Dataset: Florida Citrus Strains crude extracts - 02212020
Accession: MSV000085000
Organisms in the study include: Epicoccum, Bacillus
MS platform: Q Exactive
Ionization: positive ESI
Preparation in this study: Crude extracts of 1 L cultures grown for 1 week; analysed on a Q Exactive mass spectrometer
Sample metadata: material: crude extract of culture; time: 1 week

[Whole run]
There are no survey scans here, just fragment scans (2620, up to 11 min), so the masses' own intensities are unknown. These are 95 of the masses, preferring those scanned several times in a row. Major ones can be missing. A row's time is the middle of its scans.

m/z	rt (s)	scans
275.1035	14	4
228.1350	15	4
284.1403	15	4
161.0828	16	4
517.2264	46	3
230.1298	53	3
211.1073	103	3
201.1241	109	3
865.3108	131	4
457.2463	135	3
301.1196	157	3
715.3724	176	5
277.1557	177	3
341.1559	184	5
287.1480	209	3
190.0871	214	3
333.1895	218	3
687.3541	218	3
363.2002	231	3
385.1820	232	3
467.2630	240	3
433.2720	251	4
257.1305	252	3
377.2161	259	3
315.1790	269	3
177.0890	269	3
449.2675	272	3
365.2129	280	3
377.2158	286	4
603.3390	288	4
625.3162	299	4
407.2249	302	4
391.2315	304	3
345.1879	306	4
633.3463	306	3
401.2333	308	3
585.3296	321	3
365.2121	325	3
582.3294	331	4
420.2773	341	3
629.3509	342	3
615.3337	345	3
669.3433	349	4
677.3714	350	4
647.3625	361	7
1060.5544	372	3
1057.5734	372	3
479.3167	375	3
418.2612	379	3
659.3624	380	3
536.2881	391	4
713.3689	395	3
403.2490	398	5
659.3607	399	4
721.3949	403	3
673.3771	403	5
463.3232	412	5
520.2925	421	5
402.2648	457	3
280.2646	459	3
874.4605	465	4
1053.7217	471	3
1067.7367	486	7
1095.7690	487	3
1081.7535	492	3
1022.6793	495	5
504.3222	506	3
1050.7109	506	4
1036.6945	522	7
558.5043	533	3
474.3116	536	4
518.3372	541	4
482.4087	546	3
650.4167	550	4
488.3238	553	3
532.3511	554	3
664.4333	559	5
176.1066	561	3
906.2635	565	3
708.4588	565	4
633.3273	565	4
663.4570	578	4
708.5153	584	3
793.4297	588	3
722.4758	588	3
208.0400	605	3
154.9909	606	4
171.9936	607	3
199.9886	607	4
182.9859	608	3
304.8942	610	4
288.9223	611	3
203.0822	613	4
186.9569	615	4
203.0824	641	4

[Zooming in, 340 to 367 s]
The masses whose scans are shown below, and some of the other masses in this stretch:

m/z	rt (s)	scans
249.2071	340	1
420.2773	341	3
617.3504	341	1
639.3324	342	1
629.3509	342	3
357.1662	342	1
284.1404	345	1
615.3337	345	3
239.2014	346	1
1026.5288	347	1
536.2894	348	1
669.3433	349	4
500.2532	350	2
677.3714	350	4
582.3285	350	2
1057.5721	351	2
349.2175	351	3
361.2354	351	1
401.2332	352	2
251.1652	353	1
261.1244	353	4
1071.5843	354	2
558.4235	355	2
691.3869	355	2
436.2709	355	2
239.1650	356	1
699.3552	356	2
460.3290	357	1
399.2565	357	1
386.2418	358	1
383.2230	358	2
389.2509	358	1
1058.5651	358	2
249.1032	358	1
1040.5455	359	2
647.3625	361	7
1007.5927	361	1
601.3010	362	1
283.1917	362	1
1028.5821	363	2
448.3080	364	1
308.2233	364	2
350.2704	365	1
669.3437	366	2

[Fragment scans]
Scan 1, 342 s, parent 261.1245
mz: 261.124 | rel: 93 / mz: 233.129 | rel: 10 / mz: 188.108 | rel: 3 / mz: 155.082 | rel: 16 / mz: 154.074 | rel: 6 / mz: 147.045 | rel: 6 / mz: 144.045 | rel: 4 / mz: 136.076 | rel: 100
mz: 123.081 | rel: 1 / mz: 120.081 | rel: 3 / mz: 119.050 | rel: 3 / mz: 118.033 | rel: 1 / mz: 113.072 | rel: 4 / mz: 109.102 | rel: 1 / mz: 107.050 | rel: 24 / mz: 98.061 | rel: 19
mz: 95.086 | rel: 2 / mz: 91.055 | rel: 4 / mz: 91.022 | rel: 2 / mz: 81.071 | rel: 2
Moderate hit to cyclo(tyrosyl-prolyl), O=C1NC(Cc2ccc(O)cc2)C(=O)N2CCCC12; C14H16N2O3 as [M+H]+. The formula is firmer than the structure. Belongs to Organic acids and derivatives / Carboxylic acids and derivatives.
Peak formulas, by exact mass:
98.061 C5H8NO+
107.050 C7H7O+
113.072 C5H9N2O+
119.050 C8H7O+
136.076 C8H10NO+
147.045 C9H7O2+
155.082 C7H11N2O2+
188.108 C12H14NO+ loss of C2H3NO2
233.129 C13H17N2O2+ loss of CO
261.124 C14H17N2O3+ (precursor)

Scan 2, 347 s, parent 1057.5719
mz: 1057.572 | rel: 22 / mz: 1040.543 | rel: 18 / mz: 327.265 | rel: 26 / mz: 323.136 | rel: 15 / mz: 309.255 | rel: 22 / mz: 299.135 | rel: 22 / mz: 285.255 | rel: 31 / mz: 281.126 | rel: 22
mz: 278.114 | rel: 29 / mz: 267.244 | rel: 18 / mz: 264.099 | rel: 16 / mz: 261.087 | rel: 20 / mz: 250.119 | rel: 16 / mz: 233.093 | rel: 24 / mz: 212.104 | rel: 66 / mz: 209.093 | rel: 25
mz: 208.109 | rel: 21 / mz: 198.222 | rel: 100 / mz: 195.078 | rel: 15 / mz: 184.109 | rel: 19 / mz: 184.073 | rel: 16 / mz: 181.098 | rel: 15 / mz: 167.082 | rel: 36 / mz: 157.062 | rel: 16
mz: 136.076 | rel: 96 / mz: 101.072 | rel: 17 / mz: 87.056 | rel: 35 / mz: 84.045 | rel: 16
Likely formula C49H76N12O14 ([M+H]+, ion C49H77N12O14+).
Peak formulas, by exact mass:
84.045 C4H6NO+
87.056 C3H7N2O+
101.072 C4H9N2O+
136.076 C8H10NO+
157.062 C6H9N2O3+
167.082 C8H11N2O2+
181.098 C9H13N2O2+
184.109 C8H14N3O2+
195.078 C9H11N2O3+
198.222 C13H28N+
208.109 C10H14N3O2+
209.093 C10H13N2O3+
212.104 C9H14N3O3+
233.093 C12H13N2O3+
250.119 C12H16N3O3+
261.087 C13H13N2O4+
264.099 C12H14N3O4+
267.244 C16H31N2O+
278.114 C13H16N3O4+
281.126 C12H17N4O4+
285.255 C16H33N2O2+
309.255 C18H33N2O2+
327.265 C18H35N2O3+
1040.543 C49H74N11O14+ loss of NH3
1057.572 C49H77N12O14+ (precursor)
Possible structures for C49H76N12O14 [M+H]+ (probability):
Iturin A-4, CC(C)CCCCCCCCCC1CC(O)=NC(CC(N)=O)C(O)=NC(Cc2ccc(O)cc2)C(O)=NC(CC(N)=O)C(O)=NC(CCC(N)=O)C(=O)N2CCCC2C(O)=NC(CC(N)=O)C(O)=NC(CO)C(O)=N1: 16%
C-15 iturin A, CCC(C)CCCCCCCCC1CC(=O)NC(CC(N)=O)C(=O)NC(Cc2ccc(O)cc2)C(=O)NC(CC(N)=O)C(=O)NC(CCC(N)=O)C(=O)N2CCCC2C(=O)NC(CC(N)=O)C(=O)NC(CO)C(=O)N1: 6%
something else: 78%

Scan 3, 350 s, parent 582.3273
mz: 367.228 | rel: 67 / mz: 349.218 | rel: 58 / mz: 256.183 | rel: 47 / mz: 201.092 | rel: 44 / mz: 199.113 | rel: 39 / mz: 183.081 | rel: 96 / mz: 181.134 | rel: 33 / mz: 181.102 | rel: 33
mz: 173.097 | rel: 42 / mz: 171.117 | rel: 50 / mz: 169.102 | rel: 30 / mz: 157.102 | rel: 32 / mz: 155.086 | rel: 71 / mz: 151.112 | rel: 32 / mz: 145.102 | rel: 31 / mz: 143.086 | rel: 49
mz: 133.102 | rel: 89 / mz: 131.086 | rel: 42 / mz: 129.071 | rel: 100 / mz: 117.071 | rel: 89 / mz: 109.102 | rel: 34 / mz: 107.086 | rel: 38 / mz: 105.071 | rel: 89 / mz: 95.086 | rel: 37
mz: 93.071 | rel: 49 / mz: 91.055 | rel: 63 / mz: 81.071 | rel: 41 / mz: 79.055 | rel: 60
Tentatively Macrolactin R, CC1CCCC=CC=CC(O)CC(O)CC=CC=CC(OC2OC(CO)C(O)C(O)C2O)CC=CC=CC(=O)O1 or a related isomer (C30H44O10, [M+NH4]+).
Peak formulas, by exact mass:
79.055 C6H7+
81.071 C6H9+
91.055 C7H7+
93.071 C7H9+
95.086 C7H11+
105.071 C8H9+
107.086 C8H11+
109.102 C8H13+
117.071 C9H9+
129.071 C10H9+
131.086 C10H11+
133.102 C10H13+
143.086 C11H11+
145.102 C11H13+
151.112 C10H15O+
155.086 C12H11+
157.102 C12H13+
169.102 C13H13+
171.117 C13H15+
173.097 C12H13O+
181.102 C14H13+
183.081 C13H11O+
199.113 C14H15O+
201.092 C13H13O2+
256.183 C18H24O+•
Possible structures for C30H44O10 [M+NH4]+ (probability):
Macrolactin R, CC1CCCC=CC=CC(O)CC(O)CC=CC=CC(OC2OC(CO)C(O)C(O)C2O)CC=CC=CC(=O)O1: 35%
something else: 65%

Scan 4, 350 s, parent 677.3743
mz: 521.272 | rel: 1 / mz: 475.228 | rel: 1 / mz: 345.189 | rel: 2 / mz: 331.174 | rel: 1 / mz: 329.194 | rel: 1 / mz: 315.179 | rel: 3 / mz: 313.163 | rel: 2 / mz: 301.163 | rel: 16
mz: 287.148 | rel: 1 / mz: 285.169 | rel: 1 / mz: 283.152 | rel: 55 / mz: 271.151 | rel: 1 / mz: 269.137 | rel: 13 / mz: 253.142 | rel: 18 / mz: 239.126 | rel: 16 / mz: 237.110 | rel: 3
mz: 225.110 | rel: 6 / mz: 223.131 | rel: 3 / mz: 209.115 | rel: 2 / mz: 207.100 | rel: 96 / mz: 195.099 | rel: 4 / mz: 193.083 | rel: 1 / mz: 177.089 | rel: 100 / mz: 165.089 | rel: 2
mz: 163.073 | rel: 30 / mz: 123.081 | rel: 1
No confident match or formula.

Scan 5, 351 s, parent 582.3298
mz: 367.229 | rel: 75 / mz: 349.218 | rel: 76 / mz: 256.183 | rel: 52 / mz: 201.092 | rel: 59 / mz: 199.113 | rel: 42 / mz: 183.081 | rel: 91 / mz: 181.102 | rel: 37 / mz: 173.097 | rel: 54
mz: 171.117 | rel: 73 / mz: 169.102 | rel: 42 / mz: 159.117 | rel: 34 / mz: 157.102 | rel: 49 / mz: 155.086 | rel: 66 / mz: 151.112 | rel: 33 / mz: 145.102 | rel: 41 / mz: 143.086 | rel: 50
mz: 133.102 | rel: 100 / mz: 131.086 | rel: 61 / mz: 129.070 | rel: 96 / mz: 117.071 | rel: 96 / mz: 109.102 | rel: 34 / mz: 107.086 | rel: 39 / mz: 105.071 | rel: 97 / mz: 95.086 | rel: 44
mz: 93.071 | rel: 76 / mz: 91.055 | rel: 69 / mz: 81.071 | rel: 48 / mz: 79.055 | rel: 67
Tentatively Macrolactin R, CC1CCCC=CC=CC(O)CC(O)CC=CC=CC(OC2OC(CO)C(O)C(O)C2O)CC=CC=CC(=O)O1 or a related isomer (C30H44O10, [M+NH4]+).
Peak formulas, by exact mass:
79.055 C6H7+
81.071 C6H9+
91.055 C7H7+
93.071 C7H9+
95.086 C7H11+
105.071 C8H9+
107.086 C8H11+
109.102 C8H13+
117.071 C9H9+
129.070 C10H9+
131.086 C10H11+
133.102 C10H13+
143.086 C11H11+
145.102 C11H13+
151.112 C10H15O+
155.086 C12H11+
157.102 C12H13+
159.117 C12H15+
169.102 C13H13+
171.117 C13H15+
173.097 C12H13O+
181.102 C14H13+
183.081 C13H11O+
199.113 C14H15O+
201.092 C13H13O2+
256.183 C18H24O+•
Possible structures for C30H44O10 [M+NH4]+ (probability):
Macrolactin R, CC1CCCC=CC=CC(O)CC(O)CC=CC=CC(OC2OC(CO)C(O)C(O)C2O)CC=CC=CC(=O)O1: 35%
something else: 65%

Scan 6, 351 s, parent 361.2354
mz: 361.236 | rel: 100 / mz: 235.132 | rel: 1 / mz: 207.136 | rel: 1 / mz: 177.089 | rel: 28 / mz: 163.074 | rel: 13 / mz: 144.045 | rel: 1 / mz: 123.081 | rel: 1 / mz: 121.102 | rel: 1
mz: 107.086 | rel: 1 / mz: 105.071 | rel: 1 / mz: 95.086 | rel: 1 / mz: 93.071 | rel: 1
Ranked ion formulas (unconfirmed): C20H34NaO4+ 0.19.

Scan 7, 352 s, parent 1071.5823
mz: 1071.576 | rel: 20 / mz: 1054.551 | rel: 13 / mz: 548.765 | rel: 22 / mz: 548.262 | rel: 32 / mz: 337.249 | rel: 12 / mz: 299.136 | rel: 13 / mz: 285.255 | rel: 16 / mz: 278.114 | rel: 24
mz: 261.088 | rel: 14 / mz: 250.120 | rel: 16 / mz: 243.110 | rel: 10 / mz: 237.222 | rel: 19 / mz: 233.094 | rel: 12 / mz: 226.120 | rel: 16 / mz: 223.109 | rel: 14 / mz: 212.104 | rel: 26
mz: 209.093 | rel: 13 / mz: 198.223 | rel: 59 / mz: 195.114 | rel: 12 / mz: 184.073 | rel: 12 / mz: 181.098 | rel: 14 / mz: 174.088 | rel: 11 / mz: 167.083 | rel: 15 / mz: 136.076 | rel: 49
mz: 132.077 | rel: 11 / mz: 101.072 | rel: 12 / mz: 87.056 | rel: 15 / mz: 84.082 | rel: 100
Tentatively CCC(C)CCCCCCCCCC1CC(=O)NC(CC(N)=O)C(=O)NC(Cc2ccc(O)cc2)C(=O)NC(CC(N)=O)C(=O)NC(CCC(N)=O)C(=O)N2CCCC2C(=O)NC(CO)C(=O)NC(CC(N)=O)C(=O)N1 or a related isomer (C50H78N12O14, [M+H]+).
Peak formulas, by exact mass:
84.082 C5H10N+
87.056 C3H7N2O+
101.072 C4H9N2O+
132.077 C4H10N3O2+
136.076 C8H10NO+
167.083 C8H11N2O2+
174.088 C6H12N3O3+
181.098 C9H13N2O2+
195.114 C10H15N2O2+
198.223 C13H28N+
209.093 C10H13N2O3+
212.104 C9H14N3O3+
223.109 C11H15N2O3+
226.120 C10H16N3O3+
233.094 C12H13N2O3+
237.222 C16H29O+
243.110 C9H15N4O4+
250.120 C12H16N3O3+
261.088 C13H13N2O4+
278.114 C13H16N3O4+
285.255 C16H33N2O2+
299.136 C12H19N4O5+
1071.576 C50H79N12O14+ (precursor)

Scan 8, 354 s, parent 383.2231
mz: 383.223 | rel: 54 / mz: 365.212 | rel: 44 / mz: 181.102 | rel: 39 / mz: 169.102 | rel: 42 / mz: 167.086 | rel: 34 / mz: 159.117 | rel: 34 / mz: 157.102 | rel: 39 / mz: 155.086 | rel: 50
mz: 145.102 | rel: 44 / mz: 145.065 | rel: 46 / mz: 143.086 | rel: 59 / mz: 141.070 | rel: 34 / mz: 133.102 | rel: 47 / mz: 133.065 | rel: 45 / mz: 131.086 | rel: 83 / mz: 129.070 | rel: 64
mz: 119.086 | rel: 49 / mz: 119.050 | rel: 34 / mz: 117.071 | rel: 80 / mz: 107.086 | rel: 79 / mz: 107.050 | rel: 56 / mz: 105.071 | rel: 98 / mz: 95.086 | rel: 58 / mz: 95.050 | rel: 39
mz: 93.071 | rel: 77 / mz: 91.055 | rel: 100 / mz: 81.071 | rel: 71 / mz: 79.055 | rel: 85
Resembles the [M+H]+ spectrum of Bufarenogin (CC12CCC(O)CC1CCC1C2C(=O)C(O)C2(C)C(c3ccc(=O)oc3)CCC12O, m/z 417.2272); the precursor differs by -H2O2. (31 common, 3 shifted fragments) Formula C24H30O4, [M+H]+. The formula is firmer than the structure.
Peak formulas, by exact mass:
79.055 C6H7+
81.071 C6H9+
91.055 C7H7+
93.071 C7H9+
95.050 C6H7O+
95.086 C7H11+
105.071 C8H9+
107.050 C7H7O+
107.086 C8H11+
117.071 C9H9+
119.086 C9H11+
129.070 C10H9+
131.086 C10H11+
133.065 C9H9O+
133.102 C10H13+
141.070 C11H9+
143.086 C11H11+
145.065 C10H9O+
145.102 C11H13+
155.086 C12H11+
157.102 C12H13+
159.117 C12H15+
167.086 C13H11+
169.102 C13H13+
365.212 C24H29O3+ loss of H2O
383.223 C24H31O4+ (precursor)

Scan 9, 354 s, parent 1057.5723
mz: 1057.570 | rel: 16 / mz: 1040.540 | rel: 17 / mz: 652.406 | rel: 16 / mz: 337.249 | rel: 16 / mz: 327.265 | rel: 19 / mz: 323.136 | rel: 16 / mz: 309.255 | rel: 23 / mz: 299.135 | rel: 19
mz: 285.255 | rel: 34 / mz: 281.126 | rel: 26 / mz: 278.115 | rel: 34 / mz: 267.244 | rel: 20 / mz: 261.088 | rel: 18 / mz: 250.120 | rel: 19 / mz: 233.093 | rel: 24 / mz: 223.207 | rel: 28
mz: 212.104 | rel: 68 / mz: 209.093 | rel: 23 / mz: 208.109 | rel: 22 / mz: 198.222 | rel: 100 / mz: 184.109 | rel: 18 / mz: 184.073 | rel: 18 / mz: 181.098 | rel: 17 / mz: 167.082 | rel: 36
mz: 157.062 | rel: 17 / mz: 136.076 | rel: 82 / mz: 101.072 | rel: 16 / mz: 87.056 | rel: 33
Likely formula C49H76N12O14 ([M+H]+, ion C49H77N12O14+).
Peak formulas, by exact mass:
87.056 C3H7N2O+
101.072 C4H9N2O+
136.076 C8H10NO+
157.062 C6H9N2O3+
167.082 C8H11N2O2+
181.098 C9H13N2O2+
184.109 C8H14N3O2+
198.222 C13H28N+
208.109 C10H14N3O2+
209.093 C10H13N2O3+
212.104 C9H14N3O3+
223.207 C15H27O+
233.093 C12H13N2O3+
250.120 C12H16N3O3+
261.088 C13H13N2O4+
267.244 C16H31N2O+
278.115 C13H16N3O4+
281.126 C12H17N4O4+
285.255 C16H33N2O2+
309.255 C18H33N2O2+
327.265 C18H35N2O3+
337.249 C19H33N2O3+
1057.570 C49H77N12O14+ (precursor)
Possible structures for C49H76N12O14 [M+H]+ (probability):
Iturin A-4, CC(C)CCCCCCCCCC1CC(O)=NC(CC(N)=O)C(O)=NC(Cc2ccc(O)cc2)C(O)=NC(CC(N)=O)C(O)=NC(CCC(N)=O)C(=O)N2CCCC2C(O)=NC(CC(N)=O)C(O)=NC(CO)C(O)=N1: 16%
C-15 iturin A, CCC(C)CCCCCCCCC1CC(=O)NC(CC(N)=O)C(=O)NC(Cc2ccc(O)cc2)C(=O)NC(CC(N)=O)C(=O)NC(CCC(N)=O)C(=O)N2CCCC2C(=O)NC(CC(N)=O)C(=O)NC(CO)C(=O)N1: 6%
something else: 78%

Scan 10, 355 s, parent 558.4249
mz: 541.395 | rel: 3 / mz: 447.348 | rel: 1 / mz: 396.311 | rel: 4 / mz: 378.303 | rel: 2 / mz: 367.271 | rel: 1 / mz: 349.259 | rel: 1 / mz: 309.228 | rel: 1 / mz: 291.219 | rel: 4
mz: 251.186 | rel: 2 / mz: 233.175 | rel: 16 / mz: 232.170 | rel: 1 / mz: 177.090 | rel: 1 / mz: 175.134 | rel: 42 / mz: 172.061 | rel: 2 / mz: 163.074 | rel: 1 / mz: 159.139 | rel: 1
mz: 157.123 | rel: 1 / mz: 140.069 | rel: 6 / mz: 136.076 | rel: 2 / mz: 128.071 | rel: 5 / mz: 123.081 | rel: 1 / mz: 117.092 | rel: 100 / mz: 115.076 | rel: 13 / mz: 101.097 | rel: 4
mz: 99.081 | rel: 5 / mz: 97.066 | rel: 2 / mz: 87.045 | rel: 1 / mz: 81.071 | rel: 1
[M+NH4]+ of C27H56O10; best candidate, uncertain: PPG (9), CC(O)COC(C)COC(C)COC(C)COC(C)COC(C)COC(C)COC(C)COC(C)CO. Class: Organooxygen compounds.
Peak formulas, by exact mass:
99.081 C6H11O+
101.097 C6H13O+
115.076 C6H11O2+
117.092 C6H13O2+
175.134 C9H19O3+
233.175 C12H25O4+
Possible structures for C27H56O10 [M+NH4]+ (probability):
PPG (9), CC(O)COC(C)COC(C)COC(C)COC(C)COC(C)COC(C)COC(C)COC(C)CO: 67%
something else: 33%

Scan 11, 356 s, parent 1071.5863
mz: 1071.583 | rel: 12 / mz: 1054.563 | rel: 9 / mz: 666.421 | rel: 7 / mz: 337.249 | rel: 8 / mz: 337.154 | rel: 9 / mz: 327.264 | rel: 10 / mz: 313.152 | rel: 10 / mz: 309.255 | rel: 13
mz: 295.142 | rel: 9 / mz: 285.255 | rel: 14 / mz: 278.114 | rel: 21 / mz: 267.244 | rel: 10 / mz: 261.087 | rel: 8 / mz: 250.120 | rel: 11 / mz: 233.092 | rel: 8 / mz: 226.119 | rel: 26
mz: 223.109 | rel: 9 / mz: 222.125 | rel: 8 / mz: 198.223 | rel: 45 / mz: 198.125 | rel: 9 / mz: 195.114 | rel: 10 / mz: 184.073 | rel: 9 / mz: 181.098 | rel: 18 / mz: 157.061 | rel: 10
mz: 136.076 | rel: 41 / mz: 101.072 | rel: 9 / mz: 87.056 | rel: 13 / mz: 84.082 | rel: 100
Tentatively CCC(C)CCCCCCCCCC1CC(=O)NC(CC(N)=O)C(=O)NC(Cc2ccc(O)cc2)C(=O)NC(CC(N)=O)C(=O)NC(CCC(N)=O)C(=O)N2CCCC2C(=O)NC(CO)C(=O)NC(CC(N)=O)C(=O)N1 or a related isomer (C50H78N12O14, [M+H]+).
Peak formulas, by exact mass:
84.082 C5H10N+
87.056 C3H7N2O+
101.072 C4H9N2O+
136.076 C8H10NO+
157.061 C6H9N2O3+
181.098 C9H13N2O2+
195.114 C10H15N2O2+
198.125 C9H16N3O2+
198.223 C13H28N+
222.125 C11H16N3O2+
223.109 C11H15N2O3+
226.119 C10H16N3O3+
250.120 C12H16N3O3+
267.244 C16H31N2O+
278.114 C13H16N3O4+
285.255 C16H33N2O2+
309.255 C18H33N2O2+
337.249 C19H33N2O3+
1054.563 C50H76N11O14+ loss of NH3
1071.583 C50H79N12O14+ (precursor)

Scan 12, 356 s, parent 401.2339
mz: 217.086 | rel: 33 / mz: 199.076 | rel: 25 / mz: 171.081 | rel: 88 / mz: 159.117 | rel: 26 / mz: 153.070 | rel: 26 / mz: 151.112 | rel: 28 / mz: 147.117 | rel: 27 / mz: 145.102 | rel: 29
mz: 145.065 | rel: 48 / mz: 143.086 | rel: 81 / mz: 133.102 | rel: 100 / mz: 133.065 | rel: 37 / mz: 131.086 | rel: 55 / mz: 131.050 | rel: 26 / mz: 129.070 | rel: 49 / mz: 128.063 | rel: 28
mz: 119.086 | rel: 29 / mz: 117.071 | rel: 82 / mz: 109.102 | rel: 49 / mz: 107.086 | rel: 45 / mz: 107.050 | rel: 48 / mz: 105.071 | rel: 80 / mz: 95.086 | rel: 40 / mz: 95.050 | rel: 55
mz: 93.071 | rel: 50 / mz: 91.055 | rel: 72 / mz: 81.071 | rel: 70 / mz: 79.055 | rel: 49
Likely formula C24H32O5 ([M+H]+, ion C24H33O5+).
Peak formulas, by exact mass:
79.055 C6H7+
81.071 C6H9+
91.055 C7H7+
93.071 C7H9+
95.050 C6H7O+
95.086 C7H11+
105.071 C8H9+
107.050 C7H7O+
107.086 C8H11+
109.102 C8H13+
117.071 C9H9+
119.086 C9H11+
128.063 C10H8+•
129.070 C10H9+
131.050 C9H7O+
131.086 C10H11+
133.065 C9H9O+
133.102 C10H13+
143.086 C11H11+
145.065 C10H9O+
145.102 C11H13+
147.117 C11H15+
151.112 C10H15O+
153.070 C12H9+
159.117 C12H15+
171.081 C12H11O+
199.076 C13H11O2+
217.086 C13H13O3+

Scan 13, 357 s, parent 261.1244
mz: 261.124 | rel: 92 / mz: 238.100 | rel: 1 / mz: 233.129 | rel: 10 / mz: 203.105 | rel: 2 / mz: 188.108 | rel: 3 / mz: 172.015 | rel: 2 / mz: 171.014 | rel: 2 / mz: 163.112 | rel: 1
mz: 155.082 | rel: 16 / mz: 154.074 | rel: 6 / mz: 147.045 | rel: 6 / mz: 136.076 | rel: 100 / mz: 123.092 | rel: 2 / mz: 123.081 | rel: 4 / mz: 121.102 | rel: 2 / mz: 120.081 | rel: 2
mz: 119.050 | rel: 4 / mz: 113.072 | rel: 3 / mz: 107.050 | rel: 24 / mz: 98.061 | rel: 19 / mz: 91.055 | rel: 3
Formula C14H16N2O3, ion [M+H]+. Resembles cyclo(tyrosyl-prolyl) (O=C1NC(Cc2ccc(O)cc2)C(=O)N2CCCC12) but not peak for peak; possibly an isomer. Compound class: Organic acids and derivatives / Carboxylic acids and derivatives.
Peak formulas, by exact mass:
98.061 C5H8NO+
107.050 C7H7O+
113.072 C5H9N2O+
119.050 C8H7O+
136.076 C8H10NO+
147.045 C9H7O2+
155.082 C7H11N2O2+
188.108 C12H14NO+ loss of C2H3NO2
233.129 C13H17N2O2+ loss of CO
261.124 C14H17N2O3+ (precursor)

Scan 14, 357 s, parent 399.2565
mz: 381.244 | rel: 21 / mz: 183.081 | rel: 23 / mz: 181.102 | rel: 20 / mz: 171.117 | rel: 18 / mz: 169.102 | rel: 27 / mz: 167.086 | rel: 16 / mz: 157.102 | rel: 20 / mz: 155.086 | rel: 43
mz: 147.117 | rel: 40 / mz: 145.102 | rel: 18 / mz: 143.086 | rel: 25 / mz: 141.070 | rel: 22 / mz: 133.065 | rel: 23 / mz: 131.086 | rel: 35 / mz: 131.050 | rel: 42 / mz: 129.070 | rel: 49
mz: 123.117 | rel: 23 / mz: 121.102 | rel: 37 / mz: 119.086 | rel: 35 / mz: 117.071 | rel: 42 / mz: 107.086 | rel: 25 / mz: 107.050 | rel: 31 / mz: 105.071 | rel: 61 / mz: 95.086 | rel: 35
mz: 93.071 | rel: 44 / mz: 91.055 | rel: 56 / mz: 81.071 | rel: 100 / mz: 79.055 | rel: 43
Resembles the [M+H]+ spectrum of terpestacin (CC1=CCC2(C)C(=O)C(=O)C(=C(C)CO)C2CCC(C)C(O)CCC(C)=CCC1, m/z 403.2843); the precursor differs by -H4. (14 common, 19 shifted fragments) So [M+H]+ of C25H34O4. The scaffold is a hypothesis.
Peak formulas, by exact mass:
79.055 C6H7+
81.071 C6H9+
91.055 C7H7+
93.071 C7H9+
95.086 C7H11+
105.071 C8H9+
107.086 C8H11+
117.071 C9H9+
119.086 C9H11+
121.102 C9H13+
123.117 C9H15+
129.070 C10H9+
131.050 C9H7O+
131.086 C10H11+
133.065 C9H9O+
141.070 C11H9+
143.086 C11H11+
145.102 C11H13+
147.117 C11H15+
155.086 C12H11+
157.102 C12H13+
167.086 C13H11+
169.102 C13H13+
171.117 C13H15+
181.102 C14H13+
183.081 C13H11O+
381.244 C25H33O3+ loss of H2O

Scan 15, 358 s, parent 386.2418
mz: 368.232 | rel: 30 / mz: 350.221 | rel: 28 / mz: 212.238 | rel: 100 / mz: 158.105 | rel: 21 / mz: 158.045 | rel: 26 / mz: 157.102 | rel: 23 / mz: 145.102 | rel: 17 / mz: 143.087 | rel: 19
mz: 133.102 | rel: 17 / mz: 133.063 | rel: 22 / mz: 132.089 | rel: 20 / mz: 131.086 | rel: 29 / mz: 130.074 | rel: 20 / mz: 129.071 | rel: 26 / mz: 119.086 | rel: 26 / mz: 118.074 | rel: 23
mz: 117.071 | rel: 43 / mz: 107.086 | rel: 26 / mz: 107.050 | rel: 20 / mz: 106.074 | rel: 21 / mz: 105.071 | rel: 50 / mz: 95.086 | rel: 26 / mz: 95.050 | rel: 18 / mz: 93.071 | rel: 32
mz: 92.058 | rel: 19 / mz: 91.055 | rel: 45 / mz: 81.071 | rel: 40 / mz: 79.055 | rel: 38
Ion formula C24H33O4+; adduct and structure open. What was isolated is the M+1 isotope of that ion.

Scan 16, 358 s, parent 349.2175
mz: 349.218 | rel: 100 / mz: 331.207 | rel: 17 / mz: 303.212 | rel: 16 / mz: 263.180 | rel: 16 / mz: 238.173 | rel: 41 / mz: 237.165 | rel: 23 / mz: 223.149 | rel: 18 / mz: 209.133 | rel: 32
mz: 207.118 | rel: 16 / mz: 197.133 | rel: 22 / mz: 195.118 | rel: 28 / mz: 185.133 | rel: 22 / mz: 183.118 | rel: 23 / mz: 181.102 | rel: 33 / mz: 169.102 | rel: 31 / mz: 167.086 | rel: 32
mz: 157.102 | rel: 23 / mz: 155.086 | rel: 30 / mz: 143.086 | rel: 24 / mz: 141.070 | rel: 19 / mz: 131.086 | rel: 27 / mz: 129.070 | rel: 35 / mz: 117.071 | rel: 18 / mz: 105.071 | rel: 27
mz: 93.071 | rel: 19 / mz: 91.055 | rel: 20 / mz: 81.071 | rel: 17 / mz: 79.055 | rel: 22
Ion formula C24H29O2+; adduct and structure open.
Peak formulas, by exact mass:
79.055 C6H7+
81.071 C6H9+
91.055 C7H7+
93.071 C7H9+
105.071 C8H9+
117.071 C9H9+
129.070 C10H9+
131.086 C10H11+
141.070 C11H9+
143.086 C11H11+
155.086 C12H11+
157.102 C12H13+
167.086 C13H11+
169.102 C13H13+
181.102 C14H13+
183.118 C14H15+
185.133 C14H17+
195.118 C15H15+
197.133 C15H17+
207.118 C16H15+
209.133 C16H17+
223.149 C17H19+
237.165 C18H21+
238.173 C18H22+•
263.180 C20H23+ loss of C4H6O2
303.212 C23H27+ loss of CH2O2
331.207 C24H27O+ loss of H2O
349.218 C24H29O2+ (precursor)

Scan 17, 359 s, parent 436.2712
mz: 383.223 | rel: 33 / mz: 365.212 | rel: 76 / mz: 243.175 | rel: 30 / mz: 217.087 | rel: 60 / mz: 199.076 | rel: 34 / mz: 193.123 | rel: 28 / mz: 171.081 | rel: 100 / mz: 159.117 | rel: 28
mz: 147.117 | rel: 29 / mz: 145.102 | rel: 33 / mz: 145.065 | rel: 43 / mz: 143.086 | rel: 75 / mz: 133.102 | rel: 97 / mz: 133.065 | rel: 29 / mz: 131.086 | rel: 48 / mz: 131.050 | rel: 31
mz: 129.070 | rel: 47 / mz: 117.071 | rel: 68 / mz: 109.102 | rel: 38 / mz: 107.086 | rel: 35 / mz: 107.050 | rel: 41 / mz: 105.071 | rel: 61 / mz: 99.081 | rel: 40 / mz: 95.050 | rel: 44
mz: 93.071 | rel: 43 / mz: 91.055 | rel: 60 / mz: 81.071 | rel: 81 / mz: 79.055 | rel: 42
Tentatively Bamemacrolactin E, CC1CCCC=CC=CC(O)CC(O)C(O)C=CC=CC(O)CC=CC=CC(=O)O1 or a related isomer (C24H34O6, [M+NH4]+).
Peak formulas, by exact mass:
79.055 C6H7+
81.071 C6H9+
91.055 C7H7+
93.071 C7H9+
95.050 C6H7O+
99.081 C6H11O+
105.071 C8H9+
107.050 C7H7O+
107.086 C8H11+
109.102 C8H13+
117.071 C9H9+
129.070 C10H9+
131.050 C9H7O+
131.086 C10H11+
133.065 C9H9O+
133.102 C10H13+
143.086 C11H11+
145.065 C10H9O+
145.102 C11H13+
147.117 C11H15+
159.117 C12H15+
171.081 C12H11O+
193.123 C12H17O2+
199.076 C13H11O2+
217.087 C13H13O3+
243.175 C17H23O+
365.212 C24H29O3+
383.223 C24H31O4+ loss of 2 H2O + NH3

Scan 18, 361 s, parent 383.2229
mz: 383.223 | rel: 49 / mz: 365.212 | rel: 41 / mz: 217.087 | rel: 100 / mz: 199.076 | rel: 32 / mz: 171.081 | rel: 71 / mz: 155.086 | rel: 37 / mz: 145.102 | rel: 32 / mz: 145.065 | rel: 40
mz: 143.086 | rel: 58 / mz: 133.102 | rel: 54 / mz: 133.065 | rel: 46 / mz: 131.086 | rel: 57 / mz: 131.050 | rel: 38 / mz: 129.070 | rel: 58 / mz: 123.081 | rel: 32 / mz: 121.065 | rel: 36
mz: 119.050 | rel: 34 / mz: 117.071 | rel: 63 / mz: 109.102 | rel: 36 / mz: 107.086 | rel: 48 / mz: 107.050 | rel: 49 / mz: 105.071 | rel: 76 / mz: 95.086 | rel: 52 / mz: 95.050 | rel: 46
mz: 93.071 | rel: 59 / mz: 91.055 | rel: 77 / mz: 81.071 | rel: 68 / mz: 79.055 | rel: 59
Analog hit: Bufarenogin | CC12CCC(O)CC1CCC1C2C(=O)C(O)C2(C)C(c3ccc(=O)oc3)CCC12O | [M+H]+ | delta -34.0055 | -H2O2. (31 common, 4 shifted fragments) Ion C24H31O4+, neutral C24H30O4. Treat the relationship as a lead only.
Peak formulas, by exact mass:
79.055 C6H7+
81.071 C6H9+
91.055 C7H7+
93.071 C7H9+
95.050 C6H7O+
95.086 C7H11+
105.071 C8H9+
107.050 C7H7O+
107.086 C8H11+
109.102 C8H13+
117.071 C9H9+
121.065 C8H9O+
129.070 C10H9+
131.086 C10H11+
133.065 C9H9O+
133.102 C10H13+
143.086 C11H11+
145.065 C10H9O+
145.102 C11H13+
155.086 C12H11+
171.081 C12H11O+
365.212 C24H29O3+ loss of H2O
383.223 C24H31O4+ (precursor)

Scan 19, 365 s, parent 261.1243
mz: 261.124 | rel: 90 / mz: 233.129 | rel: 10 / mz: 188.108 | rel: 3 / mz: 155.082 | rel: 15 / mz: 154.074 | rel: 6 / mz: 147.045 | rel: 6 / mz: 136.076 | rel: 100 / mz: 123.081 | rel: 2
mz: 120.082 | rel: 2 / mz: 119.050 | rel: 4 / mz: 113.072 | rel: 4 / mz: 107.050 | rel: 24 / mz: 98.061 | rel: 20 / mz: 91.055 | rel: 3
[M+H]+, C14H16N2O3, O=C1NC(Cc2ccc(O)cc2)C(=O)N2CCCC12, cyclo(tyrosyl-prolyl) [level 2] Isomers are not excluded. Belongs to Organic acids and derivatives / Carboxylic acids and derivatives.
Peak formulas, by exact mass:
98.061 C5H8NO+
107.050 C7H7O+ hydroxybenzyl
113.072 C5H9N2O+
119.050 C8H7O+
136.076 C8H10NO+ tyrosine immonium
147.045 C9H7O2+
155.082 C7H11N2O2+
188.108 C12H14NO+ loss of C2H3NO2
233.129 C13H17N2O2+ loss of CO
261.124 C14H17N2O3+ (precursor)

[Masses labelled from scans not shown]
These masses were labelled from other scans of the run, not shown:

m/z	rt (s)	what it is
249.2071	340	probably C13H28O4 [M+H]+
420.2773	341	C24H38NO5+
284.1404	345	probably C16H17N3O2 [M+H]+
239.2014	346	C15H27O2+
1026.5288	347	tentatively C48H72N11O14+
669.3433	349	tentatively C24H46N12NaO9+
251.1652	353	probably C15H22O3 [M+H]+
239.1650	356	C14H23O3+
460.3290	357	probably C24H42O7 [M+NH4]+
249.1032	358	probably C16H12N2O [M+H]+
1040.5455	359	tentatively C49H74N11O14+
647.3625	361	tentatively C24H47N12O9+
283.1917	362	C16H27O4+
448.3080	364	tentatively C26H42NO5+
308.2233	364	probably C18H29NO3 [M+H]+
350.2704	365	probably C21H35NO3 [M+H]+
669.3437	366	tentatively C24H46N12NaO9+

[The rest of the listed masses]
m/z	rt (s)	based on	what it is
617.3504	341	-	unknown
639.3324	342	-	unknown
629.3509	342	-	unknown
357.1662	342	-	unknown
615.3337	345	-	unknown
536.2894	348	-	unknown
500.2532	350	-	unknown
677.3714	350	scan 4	unknown
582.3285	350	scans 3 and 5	tentatively Macrolactin R or an isomer, C30H44O10 [M+NH4]+
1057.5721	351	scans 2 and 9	probably C49H76N12O14 [M+H]+
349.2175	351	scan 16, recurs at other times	C24H29O2+ (perhaps background, or a peak's tail)
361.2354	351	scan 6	unknown
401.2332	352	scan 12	probably C24H32O5 [M+H]+
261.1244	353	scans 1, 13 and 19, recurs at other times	putatively cyclo(tyrosyl-prolyl), C14H16N2O3 [M+H]+ (perhaps background, or a peak's tail)
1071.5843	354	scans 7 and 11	tentatively CCC(C)CCCCCCCCCC1CC(=O)NC(CC(N)=O)C(=O)NC(Cc2ccc(O)cc2)C(=O)NC(CC(N)=O)C(=O)NC(CCC(N)=O)C(=O)N2CCCC2C(=O)NC(CO)C(=O)NC(CC(N)=O)C(=O)N1 or an isomer, C50H78N12O14 [M+H]+
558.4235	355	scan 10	tentatively PPG (9), C27H56O10 [M+NH4]+, usually a lab contaminant
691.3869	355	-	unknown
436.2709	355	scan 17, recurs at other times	tentatively Bamemacrolactin E or an isomer, C24H34O6 [M+NH4]+ (perhaps background, or a peak's tail)
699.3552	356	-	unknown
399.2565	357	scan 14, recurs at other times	probably C25H34O4 [M+H]+ (perhaps background, or a peak's tail)
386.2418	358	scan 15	perhaps an isotope peak of C24H33O4+
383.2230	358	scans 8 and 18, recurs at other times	probably C24H30O4 [M+H]+ (perhaps background, or a peak's tail)
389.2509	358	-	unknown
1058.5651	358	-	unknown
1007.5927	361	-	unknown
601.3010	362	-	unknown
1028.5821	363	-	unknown